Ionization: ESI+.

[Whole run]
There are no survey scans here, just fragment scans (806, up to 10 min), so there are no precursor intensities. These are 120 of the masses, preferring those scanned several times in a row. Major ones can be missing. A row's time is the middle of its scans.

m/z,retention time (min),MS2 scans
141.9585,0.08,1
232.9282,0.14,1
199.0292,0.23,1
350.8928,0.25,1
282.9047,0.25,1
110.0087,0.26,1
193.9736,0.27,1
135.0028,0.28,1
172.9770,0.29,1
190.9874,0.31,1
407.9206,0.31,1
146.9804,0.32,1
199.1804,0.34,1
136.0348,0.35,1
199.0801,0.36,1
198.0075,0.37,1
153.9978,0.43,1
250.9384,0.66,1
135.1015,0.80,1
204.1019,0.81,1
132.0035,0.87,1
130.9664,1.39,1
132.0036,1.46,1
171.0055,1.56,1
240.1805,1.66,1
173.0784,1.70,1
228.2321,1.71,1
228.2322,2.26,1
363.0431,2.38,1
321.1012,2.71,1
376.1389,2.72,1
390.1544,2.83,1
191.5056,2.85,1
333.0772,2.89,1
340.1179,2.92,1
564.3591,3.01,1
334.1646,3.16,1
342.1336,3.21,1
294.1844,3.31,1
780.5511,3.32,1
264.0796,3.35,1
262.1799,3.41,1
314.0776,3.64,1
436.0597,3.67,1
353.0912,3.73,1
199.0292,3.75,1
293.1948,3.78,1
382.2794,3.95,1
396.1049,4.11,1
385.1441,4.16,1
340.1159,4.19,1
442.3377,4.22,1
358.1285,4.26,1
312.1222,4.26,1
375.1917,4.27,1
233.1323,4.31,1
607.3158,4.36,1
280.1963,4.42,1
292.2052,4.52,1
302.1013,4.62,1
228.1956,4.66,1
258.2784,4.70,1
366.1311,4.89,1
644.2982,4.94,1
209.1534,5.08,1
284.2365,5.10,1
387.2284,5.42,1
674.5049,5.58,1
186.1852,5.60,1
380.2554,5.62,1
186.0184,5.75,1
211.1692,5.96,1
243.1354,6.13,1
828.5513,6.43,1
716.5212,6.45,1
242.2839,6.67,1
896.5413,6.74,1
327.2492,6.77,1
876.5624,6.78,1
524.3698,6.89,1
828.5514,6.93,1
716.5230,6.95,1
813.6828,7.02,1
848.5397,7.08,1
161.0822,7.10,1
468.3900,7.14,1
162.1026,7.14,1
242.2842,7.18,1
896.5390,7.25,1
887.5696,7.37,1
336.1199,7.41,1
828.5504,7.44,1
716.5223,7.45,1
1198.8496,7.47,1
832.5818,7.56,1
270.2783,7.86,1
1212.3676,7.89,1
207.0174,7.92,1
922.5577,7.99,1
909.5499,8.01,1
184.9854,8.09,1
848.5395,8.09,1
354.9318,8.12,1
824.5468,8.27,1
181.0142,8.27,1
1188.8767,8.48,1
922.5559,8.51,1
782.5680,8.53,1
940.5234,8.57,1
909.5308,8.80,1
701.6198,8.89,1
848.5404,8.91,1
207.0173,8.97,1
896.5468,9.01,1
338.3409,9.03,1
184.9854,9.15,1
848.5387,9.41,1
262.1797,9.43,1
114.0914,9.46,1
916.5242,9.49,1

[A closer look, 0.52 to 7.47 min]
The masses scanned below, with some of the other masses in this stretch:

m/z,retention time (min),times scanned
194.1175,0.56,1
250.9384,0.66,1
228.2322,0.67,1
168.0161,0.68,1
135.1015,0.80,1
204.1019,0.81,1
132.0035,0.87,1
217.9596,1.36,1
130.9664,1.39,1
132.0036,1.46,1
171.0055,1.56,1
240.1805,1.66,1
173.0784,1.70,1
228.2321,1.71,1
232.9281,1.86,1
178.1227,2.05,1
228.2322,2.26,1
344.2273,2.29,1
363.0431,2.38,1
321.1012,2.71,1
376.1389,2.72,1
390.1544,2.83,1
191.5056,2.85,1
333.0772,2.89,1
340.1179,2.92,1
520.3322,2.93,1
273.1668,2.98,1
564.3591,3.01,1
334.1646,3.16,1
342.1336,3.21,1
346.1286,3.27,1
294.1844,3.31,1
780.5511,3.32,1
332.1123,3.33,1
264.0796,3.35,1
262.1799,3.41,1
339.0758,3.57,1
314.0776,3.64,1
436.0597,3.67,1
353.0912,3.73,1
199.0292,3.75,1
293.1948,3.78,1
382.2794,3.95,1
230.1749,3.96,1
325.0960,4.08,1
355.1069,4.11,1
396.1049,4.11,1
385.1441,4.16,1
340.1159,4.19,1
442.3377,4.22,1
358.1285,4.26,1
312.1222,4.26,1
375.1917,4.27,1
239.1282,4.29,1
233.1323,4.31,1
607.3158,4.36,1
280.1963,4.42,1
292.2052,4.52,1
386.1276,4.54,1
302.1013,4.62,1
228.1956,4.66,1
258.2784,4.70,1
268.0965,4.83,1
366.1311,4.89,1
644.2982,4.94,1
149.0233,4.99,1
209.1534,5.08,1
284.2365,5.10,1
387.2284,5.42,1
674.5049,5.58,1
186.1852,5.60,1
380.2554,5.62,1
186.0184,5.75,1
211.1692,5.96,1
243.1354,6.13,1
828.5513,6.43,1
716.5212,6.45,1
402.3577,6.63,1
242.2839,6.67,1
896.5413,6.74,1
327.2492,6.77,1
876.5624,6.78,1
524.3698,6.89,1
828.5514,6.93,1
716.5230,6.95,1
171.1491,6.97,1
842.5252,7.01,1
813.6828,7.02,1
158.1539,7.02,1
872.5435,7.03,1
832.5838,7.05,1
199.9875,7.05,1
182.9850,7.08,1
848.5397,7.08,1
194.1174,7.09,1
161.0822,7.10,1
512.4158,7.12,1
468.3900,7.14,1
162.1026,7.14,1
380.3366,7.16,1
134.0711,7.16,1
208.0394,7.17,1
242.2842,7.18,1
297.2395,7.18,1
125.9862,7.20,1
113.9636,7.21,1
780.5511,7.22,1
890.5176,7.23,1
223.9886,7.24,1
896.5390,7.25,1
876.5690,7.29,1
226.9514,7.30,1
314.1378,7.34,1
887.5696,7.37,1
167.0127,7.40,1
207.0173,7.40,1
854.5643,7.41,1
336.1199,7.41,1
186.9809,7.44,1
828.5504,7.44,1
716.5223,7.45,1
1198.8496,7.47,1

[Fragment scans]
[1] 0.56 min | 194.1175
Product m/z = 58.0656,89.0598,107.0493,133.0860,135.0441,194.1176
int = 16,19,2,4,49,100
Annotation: Ion formula C11H16NO2+; adduct and structure open.
Chance of each structure for C11H16NO2 [M]+: 0.15 (4-carboxyphenyl)methyl-trimethylazanium, C[N+](C)(C)Cc1ccc(C(=O)O)cc1; 0.07 C[N+](C)(C)CC(=O)c1ccc(O)cc1 (in silico); 0.78 not listed
Annotated peaks: 194.1176 C11H16NO2+ (precursor); 135.0441 C8H7O2+; 107.0493 C7H7O+; 58.0656 C3H8N+

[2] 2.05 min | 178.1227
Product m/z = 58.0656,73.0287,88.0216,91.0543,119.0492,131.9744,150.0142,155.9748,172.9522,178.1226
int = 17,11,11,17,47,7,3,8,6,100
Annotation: Ion formula C11H16NO+; adduct and structure open.
Chance of each structure for C11H16NO [M]+: 0.34 trimethyl(phenacyl)azanium, C[N+](C)(C)CC(=O)c1ccccc1; 0.14 (2-formylphenyl)methyl-trimethylazanium, C[N+](C)(C)Cc1ccccc1C=O; 0.10 (3-formylphenyl)methyl-trimethylazanium, C[N+](C)(C)Cc1cccc(C=O)c1; 0.03 (4-formylphenyl)methyl-trimethylazanium, C[N+](C)(C)Cc1ccc(C=O)cc1; 0.39 not listed
Annotated peaks: 178.1226 C11H16NO+ (precursor); 119.0492 C8H7O+; 91.0543 C7H7+; 58.0656 C3H8N+

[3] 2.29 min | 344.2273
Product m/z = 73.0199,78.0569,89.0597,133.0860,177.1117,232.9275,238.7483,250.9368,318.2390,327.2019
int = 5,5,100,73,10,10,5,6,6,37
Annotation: Best structure, with high confidence: heptaethylene glycol, OCCOCCOCCOCCOCCOCCOCCO (C14H30O8, [M+NH4]+).
Chance of each structure for C14H30O8 [M+NH4]+: 0.94 heptaethylene glycol, OCCOCCOCCOCCOCCOCCOCCO; 0.06 not listed
Annotated peaks: 327.2019 C14H31O8+; 177.1117 C8H17O4+ (piece *CCOCCOCCOCCO); 133.0860 C6H13O3+ (piece *CCOCCOCCO); 89.0597 C4H9O2+ (piece *CCOCCO)

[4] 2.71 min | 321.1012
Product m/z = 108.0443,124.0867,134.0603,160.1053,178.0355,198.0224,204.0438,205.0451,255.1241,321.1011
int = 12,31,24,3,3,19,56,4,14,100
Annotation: Formula C14H16N4O3S, ion [M+H]+. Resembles N4-Acetylsulfamethazine (CC(O)=Nc1ccc(S(=O)(=O)Nc2nc(C)cc(C)n2)cc1) but not peak for peak; possibly an isomer. Class: Benzene and substituted derivatives.
Annotated peaks: 321.1011 C14H17N4O3S+ (precursor); 255.1241 C14H15N4O+; 204.0438 C6H10N3O3S+; 198.0224 C8H8NO3S+; 134.0603 C8H8NO+; 124.0867 C6H10N3+

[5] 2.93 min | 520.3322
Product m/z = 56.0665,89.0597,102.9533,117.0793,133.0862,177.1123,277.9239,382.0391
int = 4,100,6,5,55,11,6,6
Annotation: Best structure, with high confidence: undecaethylene glycol, OCCOCCOCCOCCOCCOCCOCCOCCOCCOCCOCCO (C22H46O12, [M+NH4]+). Likely class: Organooxygen compounds.
Chance of each structure for C22H46O12 [M+NH4]+: 0.94 undecaethylene glycol, OCCOCCOCCOCCOCCOCCOCCOCCOCCOCCOCCO; 0.06 not listed
Annotated peaks: 177.1123 C8H17O4+ (piece *CCOCCOCCOCCO); 133.0862 C6H13O3+ (piece *CCOCCOCCO); 89.0597 C4H9O2+ (piece *CCOCCO)

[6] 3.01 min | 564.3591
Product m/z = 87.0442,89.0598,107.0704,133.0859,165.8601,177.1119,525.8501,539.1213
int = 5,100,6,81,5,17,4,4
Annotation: Best structure, with high confidence: dodecaethylene glycol, OCCOCCOCCOCCOCCOCCOCCOCCOCCOCCOCCOCCO (C24H50O13, [M+NH4]+). Likely class: Organooxygen compounds.
Chance of each structure for C24H50O13 [M+NH4]+: 0.96 dodecaethylene glycol, OCCOCCOCCOCCOCCOCCOCCOCCOCCOCCOCCOCCO; 0.04 not listed
Annotated peaks: 177.1119 C8H17O4+ (piece *CCOCCOCCOCCO); 133.0859 C6H13O3+ (piece *CCOCCOCCO); 107.0704 C4H11O3+ (piece *OCCOCCO); 89.0598 C4H9O2+ (piece *CCOCCO); 87.0442 C4H7O2+

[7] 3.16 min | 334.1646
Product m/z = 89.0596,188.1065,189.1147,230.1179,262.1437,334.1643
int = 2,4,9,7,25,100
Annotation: Ion formula probably C18H24NO5+.
Annotated peaks: 334.1643 C18H24NO5+ (precursor); 262.1437 C15H20NO3+; 230.1179 C14H16NO2+; 189.1147 C12H15NO+•; 188.1065 C12H14NO+

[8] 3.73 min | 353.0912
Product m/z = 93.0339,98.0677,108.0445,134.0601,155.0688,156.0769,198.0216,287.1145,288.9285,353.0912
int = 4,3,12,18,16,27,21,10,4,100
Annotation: [M+H]+ of C14H16N4O5S. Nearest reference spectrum N4-Acetylsulfadimethoxine, COc1cc(OC)nc(NS(=O)(=O)c2ccc(NC(C)=O)cc2)n1; the fit is partial, so an isomer is as likely.
Annotated peaks: 353.0912 C14H17N4O5S+ (precursor); 287.1145 C14H15N4O3+; 198.0216 C8H8NO3S+; 156.0769 C6H10N3O2+; 155.0688 C6H9N3O2+•; 134.0601 C8H8NO+; 108.0445 C6H6NO+

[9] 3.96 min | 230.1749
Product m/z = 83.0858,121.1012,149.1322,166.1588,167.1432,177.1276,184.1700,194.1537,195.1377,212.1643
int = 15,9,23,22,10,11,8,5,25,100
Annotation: Ion C12H24NO3+, likely [M+H]+ of C12H23NO3; structure open.
Chance of each structure for C12H23NO3 [M+H]+: 0.21 12-amino-12-oxododecanoic acid, NC(=O)CCCCCCCCCCC(=O)O (in silico); 0.79 not listed
Annotated peaks: 212.1643 C12H22NO2+; 195.1377 C12H19O2+; 194.1537 C12H20NO+; 184.1700 C11H22NO+; 177.1276 C12H17O+; 167.1432 C11H19O+; 166.1588 C11H20N+; 149.1322 C11H17+; 121.1012 C9H13+; 83.0858 C6H11+

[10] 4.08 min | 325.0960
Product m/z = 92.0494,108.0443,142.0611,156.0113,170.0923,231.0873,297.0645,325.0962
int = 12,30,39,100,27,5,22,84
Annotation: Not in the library, but it fragments like sulfacytine (CCn1ccc(NS(=O)(=O)c2ccc(N)cc2)nc1=O) offset by +30.0106 = +CH2O. (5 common, 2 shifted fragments) Formula C13H16N4O4S, [M+H]+. The link is tentative.
Annotated peaks: 325.0962 C13H17N4O4S+ (precursor); 170.0923 C7H12N3O2+; 156.0113 C6H6NO2S+; 142.0611 C5H8N3O2+; 108.0443 C6H6NO+; 92.0494 C6H6N+

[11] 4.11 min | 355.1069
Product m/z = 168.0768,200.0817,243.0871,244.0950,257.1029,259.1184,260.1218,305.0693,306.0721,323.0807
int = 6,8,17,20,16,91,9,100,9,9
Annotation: Ion C14H19N4O5S+, likely [M+H]+ of C14H18N4O5S; structure open.
Annotated peaks: 323.0807 C13H15N4O4S+; 305.0693 C13H13N4O3S+; 259.1184 C13H15N4O2+; 257.1029 C13H13N4O2+; 244.0950 C12H12N4O2+•; 243.0871 C12H11N4O2+; 200.0817 C11H10N3O+; 168.0768 C7H10N3O2+

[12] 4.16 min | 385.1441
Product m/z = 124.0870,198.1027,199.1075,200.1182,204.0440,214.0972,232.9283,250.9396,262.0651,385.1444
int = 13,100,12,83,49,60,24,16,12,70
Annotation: Ion C18H21N6O2S+, likely [M+H]+ of C18H20N6O2S; structure open. Likely class: Benzene and substituted derivatives.
Chance of each structure for C18H20N6O2S [M+H]+: 0.23 Cc1cc(C)nc(Nc2ccc(S(=O)(=O)Nc3nc(C)cc(C)n3)cc2)n1 (in silico); 0.77 not listed
Annotated peaks: 385.1444 C18H21N6O2S+ (precursor); 262.0651 C12H12N3O2S+; 214.0972 C12H12N3O+; 200.1182 C12H14N3+; 124.0870 C6H10N3+

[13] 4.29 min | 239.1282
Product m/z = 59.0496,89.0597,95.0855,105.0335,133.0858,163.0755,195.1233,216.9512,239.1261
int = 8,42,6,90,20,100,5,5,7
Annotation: Ion C13H19O4+, likely [M+H]+ of C13H18O4; structure open.
Chance of each structure for C13H18O4 [M+H]+: 0.14 2-[2-(2-methoxyethoxy)ethoxy]-1-phenylethanone, COCCOCCOCC(=O)c1ccccc1; 0.09 1-(2-hydroxypropoxy)propan-2-yl benzoate, CC(O)COCC(C)OC(=O)c1ccccc1; 0.77 not listed
Annotated peaks: 239.1261 C13H19O4+ (precursor); 163.0755 C10H11O2+; 133.0858 C6H13O3+; 105.0335 C7H5O+; 95.0855 C7H11+; 89.0597 C4H9O2+; 59.0496 C3H7O+

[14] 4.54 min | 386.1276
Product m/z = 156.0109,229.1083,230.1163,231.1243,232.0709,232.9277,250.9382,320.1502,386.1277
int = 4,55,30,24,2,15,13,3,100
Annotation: Ion C18H20N5O3S+, likely [M+H]+ of C18H19N5O3S; structure open. Likely class: Benzene and substituted derivatives.
Chance of each structure for C18H19N5O3S [M+H]+: 0.11 Nc1ccc(S(=O)(=O)Nc2nc3ccccc3nc2N2CCOCC2)cc1; 0.89 not listed
Annotated peaks: 386.1277 C18H20N5O3S+ (precursor); 320.1502 C18H18N5O+; 232.0709 C11H10N3O3+; 231.1243 C12H15N4O+; 229.1083 C12H13N4O+; 156.0109 C6H6NO2S+

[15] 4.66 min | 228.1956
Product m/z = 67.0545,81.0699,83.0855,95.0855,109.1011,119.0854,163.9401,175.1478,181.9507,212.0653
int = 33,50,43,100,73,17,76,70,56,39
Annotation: Ion formula C13H26NO2+; adduct and structure open.
Annotated peaks: 175.1478 C13H19+; 119.0854 C9H11+; 109.1011 C8H13+; 95.0855 C7H11+; 83.0855 C6H11+; 81.0699 C6H9+; 67.0545 C5H7+

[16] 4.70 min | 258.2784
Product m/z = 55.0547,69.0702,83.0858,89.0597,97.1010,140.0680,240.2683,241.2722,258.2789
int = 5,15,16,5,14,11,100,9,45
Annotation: Ion C16H36NO+, likely [M+H]+ of C16H35NO; structure open.
Chance of each structure for C16H35NO [M+H]+: 0.22 1-aminohexadecan-2-ol, CCCCCCCCCCCCCCC(O)CN; 0.03 CCCCCCCCCCCCC(O)CCCN (in silico); 0.75 not listed
Annotated peaks: 258.2789 C16H36NO+ (precursor); 240.2683 C16H34N+; 97.1010 C7H13+; 83.0858 C6H11+; 69.0702 C5H9+; 55.0547 C4H7+

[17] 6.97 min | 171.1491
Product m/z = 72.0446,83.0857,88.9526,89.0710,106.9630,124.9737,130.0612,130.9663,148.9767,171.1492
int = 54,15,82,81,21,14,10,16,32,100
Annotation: Ion C9H19N2O+, likely [M+H]+ of C9H18N2O; structure open.

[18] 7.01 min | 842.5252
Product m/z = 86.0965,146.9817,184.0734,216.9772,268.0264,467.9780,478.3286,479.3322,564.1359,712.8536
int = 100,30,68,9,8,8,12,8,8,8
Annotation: No annotation.

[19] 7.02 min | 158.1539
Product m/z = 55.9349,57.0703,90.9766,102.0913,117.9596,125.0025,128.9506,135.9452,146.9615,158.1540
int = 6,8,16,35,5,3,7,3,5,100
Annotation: Ion C9H20NO+, likely [M+H]+ of C9H19NO; structure open.
Chance of each structure for C9H19NO [M+H]+: 0.06 3-methyl-N-(2-methylpropyl)butanamide, CC(C)CNC(=O)CC(C)C; 0.06 N-(2-methylpropyl)pentanamide, CCCCC(=O)NCC(C)C; 0.05 N,N-dibutylformamide, CCCCN(C=O)CCCC; 0.83 not listed
Annotated peaks: 158.1540 C9H20NO+ (precursor); 102.0913 C5H12NO+; 57.0703 C4H9+

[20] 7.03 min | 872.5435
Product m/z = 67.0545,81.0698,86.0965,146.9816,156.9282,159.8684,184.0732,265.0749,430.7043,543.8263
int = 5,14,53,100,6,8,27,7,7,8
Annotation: Unassigned.

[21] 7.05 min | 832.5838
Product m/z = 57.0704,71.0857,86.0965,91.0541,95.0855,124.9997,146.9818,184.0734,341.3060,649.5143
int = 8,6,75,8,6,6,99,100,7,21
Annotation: Ion formula probably C46H84NNaO8P+.
Annotated peaks: 341.3060 C21H41O3+; 146.9818 C2H5NaO4P+; 95.0855 C7H11+; 91.0541 C7H7+; 86.0965 C5H12N+; 71.0857 C5H11+; 57.0704 C4H9+

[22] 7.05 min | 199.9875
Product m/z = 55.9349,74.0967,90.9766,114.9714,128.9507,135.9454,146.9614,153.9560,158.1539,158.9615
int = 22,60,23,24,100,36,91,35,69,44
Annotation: Reads as iron adduct ion (FeC5H8N2O3+).

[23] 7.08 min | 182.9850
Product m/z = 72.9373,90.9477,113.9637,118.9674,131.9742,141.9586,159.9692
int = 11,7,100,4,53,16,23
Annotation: Reads as inorganic or metal-containing ion.

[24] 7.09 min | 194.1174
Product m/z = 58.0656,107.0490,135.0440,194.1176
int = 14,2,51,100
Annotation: Tentatively (4-carboxyphenyl)methyl-trimethylazanium, C[N+](C)(C)Cc1ccc(C(=O)O)cc1 (C11H16NO2, [M]+).
Chance of each structure for C11H16NO2 [M]+: 0.58 (4-carboxyphenyl)methyl-trimethylazanium, C[N+](C)(C)Cc1ccc(C(=O)O)cc1; 0.06 (3-carboxyphenyl)methyl-trimethylazanium, C[N+](C)(C)Cc1cccc(C(=O)O)c1; 0.36 not listed
Annotated peaks: 194.1176 C11H16NO2+ (precursor); 135.0440 C8H7O2+; 107.0490 C7H7O+; 58.0656 C3H8N+

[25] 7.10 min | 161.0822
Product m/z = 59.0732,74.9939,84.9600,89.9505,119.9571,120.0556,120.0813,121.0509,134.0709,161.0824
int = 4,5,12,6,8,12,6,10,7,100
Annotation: Ion formula probably C8H9N4+.

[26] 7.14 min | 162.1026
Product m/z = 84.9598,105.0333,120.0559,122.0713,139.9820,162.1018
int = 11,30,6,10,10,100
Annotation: Ion formula probably C9H12N3+. A better scan would help confirm this.

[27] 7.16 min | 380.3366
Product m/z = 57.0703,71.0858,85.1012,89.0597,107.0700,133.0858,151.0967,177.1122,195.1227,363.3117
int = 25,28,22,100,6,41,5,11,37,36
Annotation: [M+NH4]+ of C20H42O5; a weak lead is 3,6,9,12-Tetraoxatetracosan-1-ol, CCCCCCCCCCCCOCCOCCOCCOCCO or something close to it. Likely class: Organooxygen compounds.
Annotated peaks: 363.3117 C20H43O5+; 195.1227 C8H19O5+; 151.0967 C6H15O4+; 107.0700 C4H11O3+; 85.1012 C6H13+; 71.0858 C5H11+; 57.0703 C4H9+

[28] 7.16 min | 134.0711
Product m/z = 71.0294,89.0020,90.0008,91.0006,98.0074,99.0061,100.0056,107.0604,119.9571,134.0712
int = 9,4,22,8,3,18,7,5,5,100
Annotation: Ion formula C7H8N3+; adduct and structure open. A better scan would help confirm this.

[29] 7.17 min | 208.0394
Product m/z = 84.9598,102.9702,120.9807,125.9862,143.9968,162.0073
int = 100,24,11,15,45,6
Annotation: Reads as calcium adduct ion (CaC7H10N3O2+).

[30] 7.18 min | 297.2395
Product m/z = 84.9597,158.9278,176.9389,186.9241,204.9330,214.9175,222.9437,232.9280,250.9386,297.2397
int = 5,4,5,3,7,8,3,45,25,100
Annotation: Reads as inorganic or metal-containing ion.

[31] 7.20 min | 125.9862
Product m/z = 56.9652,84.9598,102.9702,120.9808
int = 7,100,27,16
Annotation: Reads as calcium adduct ion (CaC3H4NO2+).

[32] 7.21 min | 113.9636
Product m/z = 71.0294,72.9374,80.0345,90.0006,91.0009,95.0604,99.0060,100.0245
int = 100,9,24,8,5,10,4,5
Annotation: Reads as iron adduct ion (FeC2H4NO+). A better scan would help confirm this.

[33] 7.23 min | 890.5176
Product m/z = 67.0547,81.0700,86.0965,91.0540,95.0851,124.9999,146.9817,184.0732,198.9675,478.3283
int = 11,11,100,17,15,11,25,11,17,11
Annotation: No confident match or formula.

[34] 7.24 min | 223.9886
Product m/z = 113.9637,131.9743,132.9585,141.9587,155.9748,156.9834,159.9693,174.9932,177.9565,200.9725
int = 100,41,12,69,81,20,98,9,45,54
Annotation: Reads as inorganic or metal-containing ion.

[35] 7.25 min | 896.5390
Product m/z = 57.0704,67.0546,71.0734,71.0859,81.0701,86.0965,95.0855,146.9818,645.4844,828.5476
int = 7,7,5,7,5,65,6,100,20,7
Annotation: Not annotated.

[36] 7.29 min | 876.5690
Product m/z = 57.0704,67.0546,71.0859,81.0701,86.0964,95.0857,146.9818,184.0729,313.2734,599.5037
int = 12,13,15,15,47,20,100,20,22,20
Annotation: Unassigned.

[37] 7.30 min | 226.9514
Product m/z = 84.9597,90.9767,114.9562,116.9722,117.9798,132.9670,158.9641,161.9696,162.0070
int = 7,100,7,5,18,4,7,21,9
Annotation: Reads as salt cluster ion.

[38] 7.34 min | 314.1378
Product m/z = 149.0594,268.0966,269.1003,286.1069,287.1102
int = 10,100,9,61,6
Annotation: [M+H]+ of C18H19NO4; probably Coumarin 314, CCOC(=O)c1cc2cc3c4c(c2oc1=O)CCCN4CCC3 or a near isomer. Likely class: Coumarins and derivatives.
Chance of each structure for C18H19NO4 [M+H]+: 0.47 Coumarin 314, CCOC(=O)c1cc2cc3c4c(c2oc1=O)CCCN4CCC3; 0.53 not listed
Annotated peaks: 286.1069 C16H16NO4+; 268.0966 C16H14NO3+; 149.0594 C9H9O2+

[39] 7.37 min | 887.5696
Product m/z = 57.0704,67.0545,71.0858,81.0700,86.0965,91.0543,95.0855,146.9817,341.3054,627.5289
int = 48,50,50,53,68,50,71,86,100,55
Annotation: Unassigned.

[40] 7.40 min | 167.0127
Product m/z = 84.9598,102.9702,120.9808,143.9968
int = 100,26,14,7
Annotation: Reads as inorganic or metal-containing ion.

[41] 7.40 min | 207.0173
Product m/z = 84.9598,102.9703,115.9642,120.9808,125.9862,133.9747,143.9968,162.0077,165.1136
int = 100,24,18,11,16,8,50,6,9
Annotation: Reads as inorganic or metal-containing ion.

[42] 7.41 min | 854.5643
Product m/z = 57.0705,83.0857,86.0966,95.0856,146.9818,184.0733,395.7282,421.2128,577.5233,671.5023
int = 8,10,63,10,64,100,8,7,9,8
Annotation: Ion formula probably C48H82NNaO8P+.
Annotated peaks: 146.9818 C2H5NaO4P+; 95.0856 C7H11+; 86.0966 C5H12N+; 83.0857 C6H11+; 57.0705 C4H9+

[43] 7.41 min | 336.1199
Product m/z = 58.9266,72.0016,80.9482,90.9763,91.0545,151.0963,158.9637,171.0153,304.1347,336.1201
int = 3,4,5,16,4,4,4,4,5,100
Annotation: Appears at about the same time as scan 38, and together they fit one molecule, C18H19NO4, as [M+H]+ there and [M+Na]+ here. That would make the ion C18H19NNaO4+.

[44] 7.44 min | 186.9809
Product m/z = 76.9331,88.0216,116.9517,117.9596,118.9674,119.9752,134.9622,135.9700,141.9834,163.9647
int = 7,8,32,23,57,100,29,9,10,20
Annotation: Reads as inorganic or metal-containing ion.

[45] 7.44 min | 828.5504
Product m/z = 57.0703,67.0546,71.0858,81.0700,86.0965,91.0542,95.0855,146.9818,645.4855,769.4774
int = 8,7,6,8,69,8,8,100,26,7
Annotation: Ion C46H80NNaO8P+, likely [M+Na]+ of C46H80NO8P; structure open. Likely class: Glycerophospholipids.
Annotated peaks: 769.4774 C43H71NaO8P+; 146.9818 C2H5NaO4P+; 95.0855 C7H11+; 91.0542 C7H7+; 86.0965 C5H12N+; 81.0700 C6H9+; 71.0858 C5H11+; 67.0546 C5H7+; 57.0703 C4H9+

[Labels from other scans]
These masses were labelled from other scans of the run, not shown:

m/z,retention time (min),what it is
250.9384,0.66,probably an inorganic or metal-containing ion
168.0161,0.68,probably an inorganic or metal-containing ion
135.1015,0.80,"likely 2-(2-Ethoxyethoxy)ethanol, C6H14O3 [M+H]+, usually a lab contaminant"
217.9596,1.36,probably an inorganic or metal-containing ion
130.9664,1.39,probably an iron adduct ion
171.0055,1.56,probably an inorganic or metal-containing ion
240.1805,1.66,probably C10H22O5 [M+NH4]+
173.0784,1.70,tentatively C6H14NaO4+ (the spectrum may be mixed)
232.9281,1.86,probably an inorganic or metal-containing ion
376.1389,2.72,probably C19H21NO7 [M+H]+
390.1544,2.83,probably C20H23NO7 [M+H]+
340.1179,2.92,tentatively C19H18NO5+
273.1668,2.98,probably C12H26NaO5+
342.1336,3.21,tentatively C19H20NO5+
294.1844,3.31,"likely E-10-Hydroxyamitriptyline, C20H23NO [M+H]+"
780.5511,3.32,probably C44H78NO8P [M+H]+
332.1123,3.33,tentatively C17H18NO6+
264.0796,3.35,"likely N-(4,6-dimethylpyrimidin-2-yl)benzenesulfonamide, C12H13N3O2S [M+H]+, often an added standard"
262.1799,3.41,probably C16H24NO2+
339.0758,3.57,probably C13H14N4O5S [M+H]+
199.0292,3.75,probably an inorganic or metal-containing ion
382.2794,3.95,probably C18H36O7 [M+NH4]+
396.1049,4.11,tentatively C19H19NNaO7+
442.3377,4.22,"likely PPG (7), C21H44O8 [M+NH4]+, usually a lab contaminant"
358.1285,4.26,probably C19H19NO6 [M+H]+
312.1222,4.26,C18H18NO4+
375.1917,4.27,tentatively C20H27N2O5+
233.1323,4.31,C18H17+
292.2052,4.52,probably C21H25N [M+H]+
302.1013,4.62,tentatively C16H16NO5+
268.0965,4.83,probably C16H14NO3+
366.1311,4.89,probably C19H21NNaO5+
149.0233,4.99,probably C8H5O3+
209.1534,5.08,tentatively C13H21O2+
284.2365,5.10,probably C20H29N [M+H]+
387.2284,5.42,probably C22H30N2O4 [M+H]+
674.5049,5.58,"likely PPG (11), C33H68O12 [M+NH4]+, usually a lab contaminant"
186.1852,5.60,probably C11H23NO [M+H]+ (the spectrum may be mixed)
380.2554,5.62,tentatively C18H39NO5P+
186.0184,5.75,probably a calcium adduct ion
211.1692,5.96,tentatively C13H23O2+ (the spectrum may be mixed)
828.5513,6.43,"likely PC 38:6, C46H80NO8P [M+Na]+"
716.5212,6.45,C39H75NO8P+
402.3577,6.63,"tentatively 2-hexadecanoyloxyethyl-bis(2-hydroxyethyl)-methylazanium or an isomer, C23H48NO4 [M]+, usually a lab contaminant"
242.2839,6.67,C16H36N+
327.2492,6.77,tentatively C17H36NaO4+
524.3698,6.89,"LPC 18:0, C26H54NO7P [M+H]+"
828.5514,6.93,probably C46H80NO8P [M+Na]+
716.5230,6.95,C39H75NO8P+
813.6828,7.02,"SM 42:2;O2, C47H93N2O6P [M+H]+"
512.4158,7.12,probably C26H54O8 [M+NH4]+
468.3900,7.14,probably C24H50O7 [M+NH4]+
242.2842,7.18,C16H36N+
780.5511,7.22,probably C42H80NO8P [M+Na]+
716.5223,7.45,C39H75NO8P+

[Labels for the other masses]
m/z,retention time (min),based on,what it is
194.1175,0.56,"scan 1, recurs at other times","C11H16NO2+ (perhaps background, or a peak's tail)"
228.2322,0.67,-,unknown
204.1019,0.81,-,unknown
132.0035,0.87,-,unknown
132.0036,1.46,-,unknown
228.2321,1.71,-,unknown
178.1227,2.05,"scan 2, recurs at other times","C11H16NO+ (perhaps background, or a peak's tail)"
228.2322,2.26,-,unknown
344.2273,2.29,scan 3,"heptaethylene glycol, C14H30O8 [M+NH4]+, usually a lab contaminant"
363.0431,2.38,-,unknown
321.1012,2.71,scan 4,"tentatively N4-Acetylsulfamethazine or an isomer, C14H16N4O3S [M+H]+"
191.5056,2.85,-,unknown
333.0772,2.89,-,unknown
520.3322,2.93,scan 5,"undecaethylene glycol, C22H46O12 [M+NH4]+, usually a lab contaminant"
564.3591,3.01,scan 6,"dodecaethylene glycol, C24H50O13 [M+NH4]+, usually a lab contaminant"
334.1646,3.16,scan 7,tentatively C18H24NO5+
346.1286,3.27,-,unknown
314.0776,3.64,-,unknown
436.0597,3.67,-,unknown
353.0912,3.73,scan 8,"tentatively N4-Acetylsulfadimethoxine or an isomer, C14H16N4O5S [M+H]+"
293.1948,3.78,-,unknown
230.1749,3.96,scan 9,probably C12H23NO3 [M+H]+
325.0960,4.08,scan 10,probably C13H16N4O4S [M+H]+
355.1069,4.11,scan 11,probably C14H18N4O5S [M+H]+
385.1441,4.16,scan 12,probably C18H20N6O2S [M+H]+
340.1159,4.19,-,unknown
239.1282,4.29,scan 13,probably C13H18O4 [M+H]+
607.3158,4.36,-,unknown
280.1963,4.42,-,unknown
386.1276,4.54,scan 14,probably C18H19N5O3S [M+H]+
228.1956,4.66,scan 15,C13H26NO2+
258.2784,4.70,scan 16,probably C16H35NO [M+H]+
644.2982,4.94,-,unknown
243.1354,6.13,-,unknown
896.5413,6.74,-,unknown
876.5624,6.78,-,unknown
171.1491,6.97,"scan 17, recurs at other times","probably C9H18N2O [M+H]+ (perhaps background, or a peak's tail)"
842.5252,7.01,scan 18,unknown
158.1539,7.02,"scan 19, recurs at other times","probably C9H19NO [M+H]+ (perhaps background, or a peak's tail)"
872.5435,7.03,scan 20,unknown
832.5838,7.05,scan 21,tentatively C46H84NNaO8P+
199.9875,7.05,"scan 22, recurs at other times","probably an iron adduct ion (perhaps background, or a peak's tail)"
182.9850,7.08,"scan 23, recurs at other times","probably an inorganic or metal-containing ion (perhaps background, or a peak's tail)"
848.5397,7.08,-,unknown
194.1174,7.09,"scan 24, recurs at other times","tentatively (4-carboxyphenyl)methyl-trimethylazanium, C11H16NO2 [M]+, usually a lab contaminant (perhaps background, or a peak's tail)"
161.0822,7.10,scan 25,tentatively C8H9N4+
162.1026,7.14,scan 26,tentatively C9H12N3+
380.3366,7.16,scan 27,"tentatively 3,6,9,12-Tetraoxatetracosan-1-ol or an isomer, C20H42O5 [M+NH4]+, usually a lab contaminant"
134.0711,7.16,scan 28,probably C7H8N3+
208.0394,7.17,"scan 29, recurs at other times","probably a calcium adduct ion (perhaps background, or a peak's tail)"
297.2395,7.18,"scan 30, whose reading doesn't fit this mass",unknown
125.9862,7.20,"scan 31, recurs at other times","probably a calcium adduct ion (perhaps background, or a peak's tail)"
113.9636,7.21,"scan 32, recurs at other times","probably an iron adduct ion (perhaps background, or a peak's tail)"
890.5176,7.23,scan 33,unknown
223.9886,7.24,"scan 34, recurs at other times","probably an inorganic or metal-containing ion (perhaps background, or a peak's tail)"
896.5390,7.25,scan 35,unknown
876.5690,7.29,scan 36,unknown
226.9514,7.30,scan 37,probably a salt cluster ion
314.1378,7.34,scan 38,"likely Coumarin 314 or an isomer, C18H19NO4 [M+H]+, usually a lab contaminant"
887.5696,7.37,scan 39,unknown
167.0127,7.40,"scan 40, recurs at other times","probably an inorganic or metal-containing ion (perhaps background, or a peak's tail)"
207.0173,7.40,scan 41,probably an inorganic or metal-containing ion
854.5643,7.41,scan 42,tentatively C48H82NNaO8P+
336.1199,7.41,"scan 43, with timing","probably [M+Na]+ of the molecule that gives 314.1378 (likely Coumarin 314 or an isomer), usually a lab contaminant"
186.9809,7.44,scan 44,probably an inorganic or metal-containing ion
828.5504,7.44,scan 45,probably C46H80NO8P [M+Na]+
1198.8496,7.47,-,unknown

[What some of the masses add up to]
- At 7.34 min, 2 masses probably come from one molecule, likely Coumarin 314 or an isomer (C18H19NO4), usually a lab contaminant: 314.1378 [M+H]+ and 336.1199 [M+Na]+.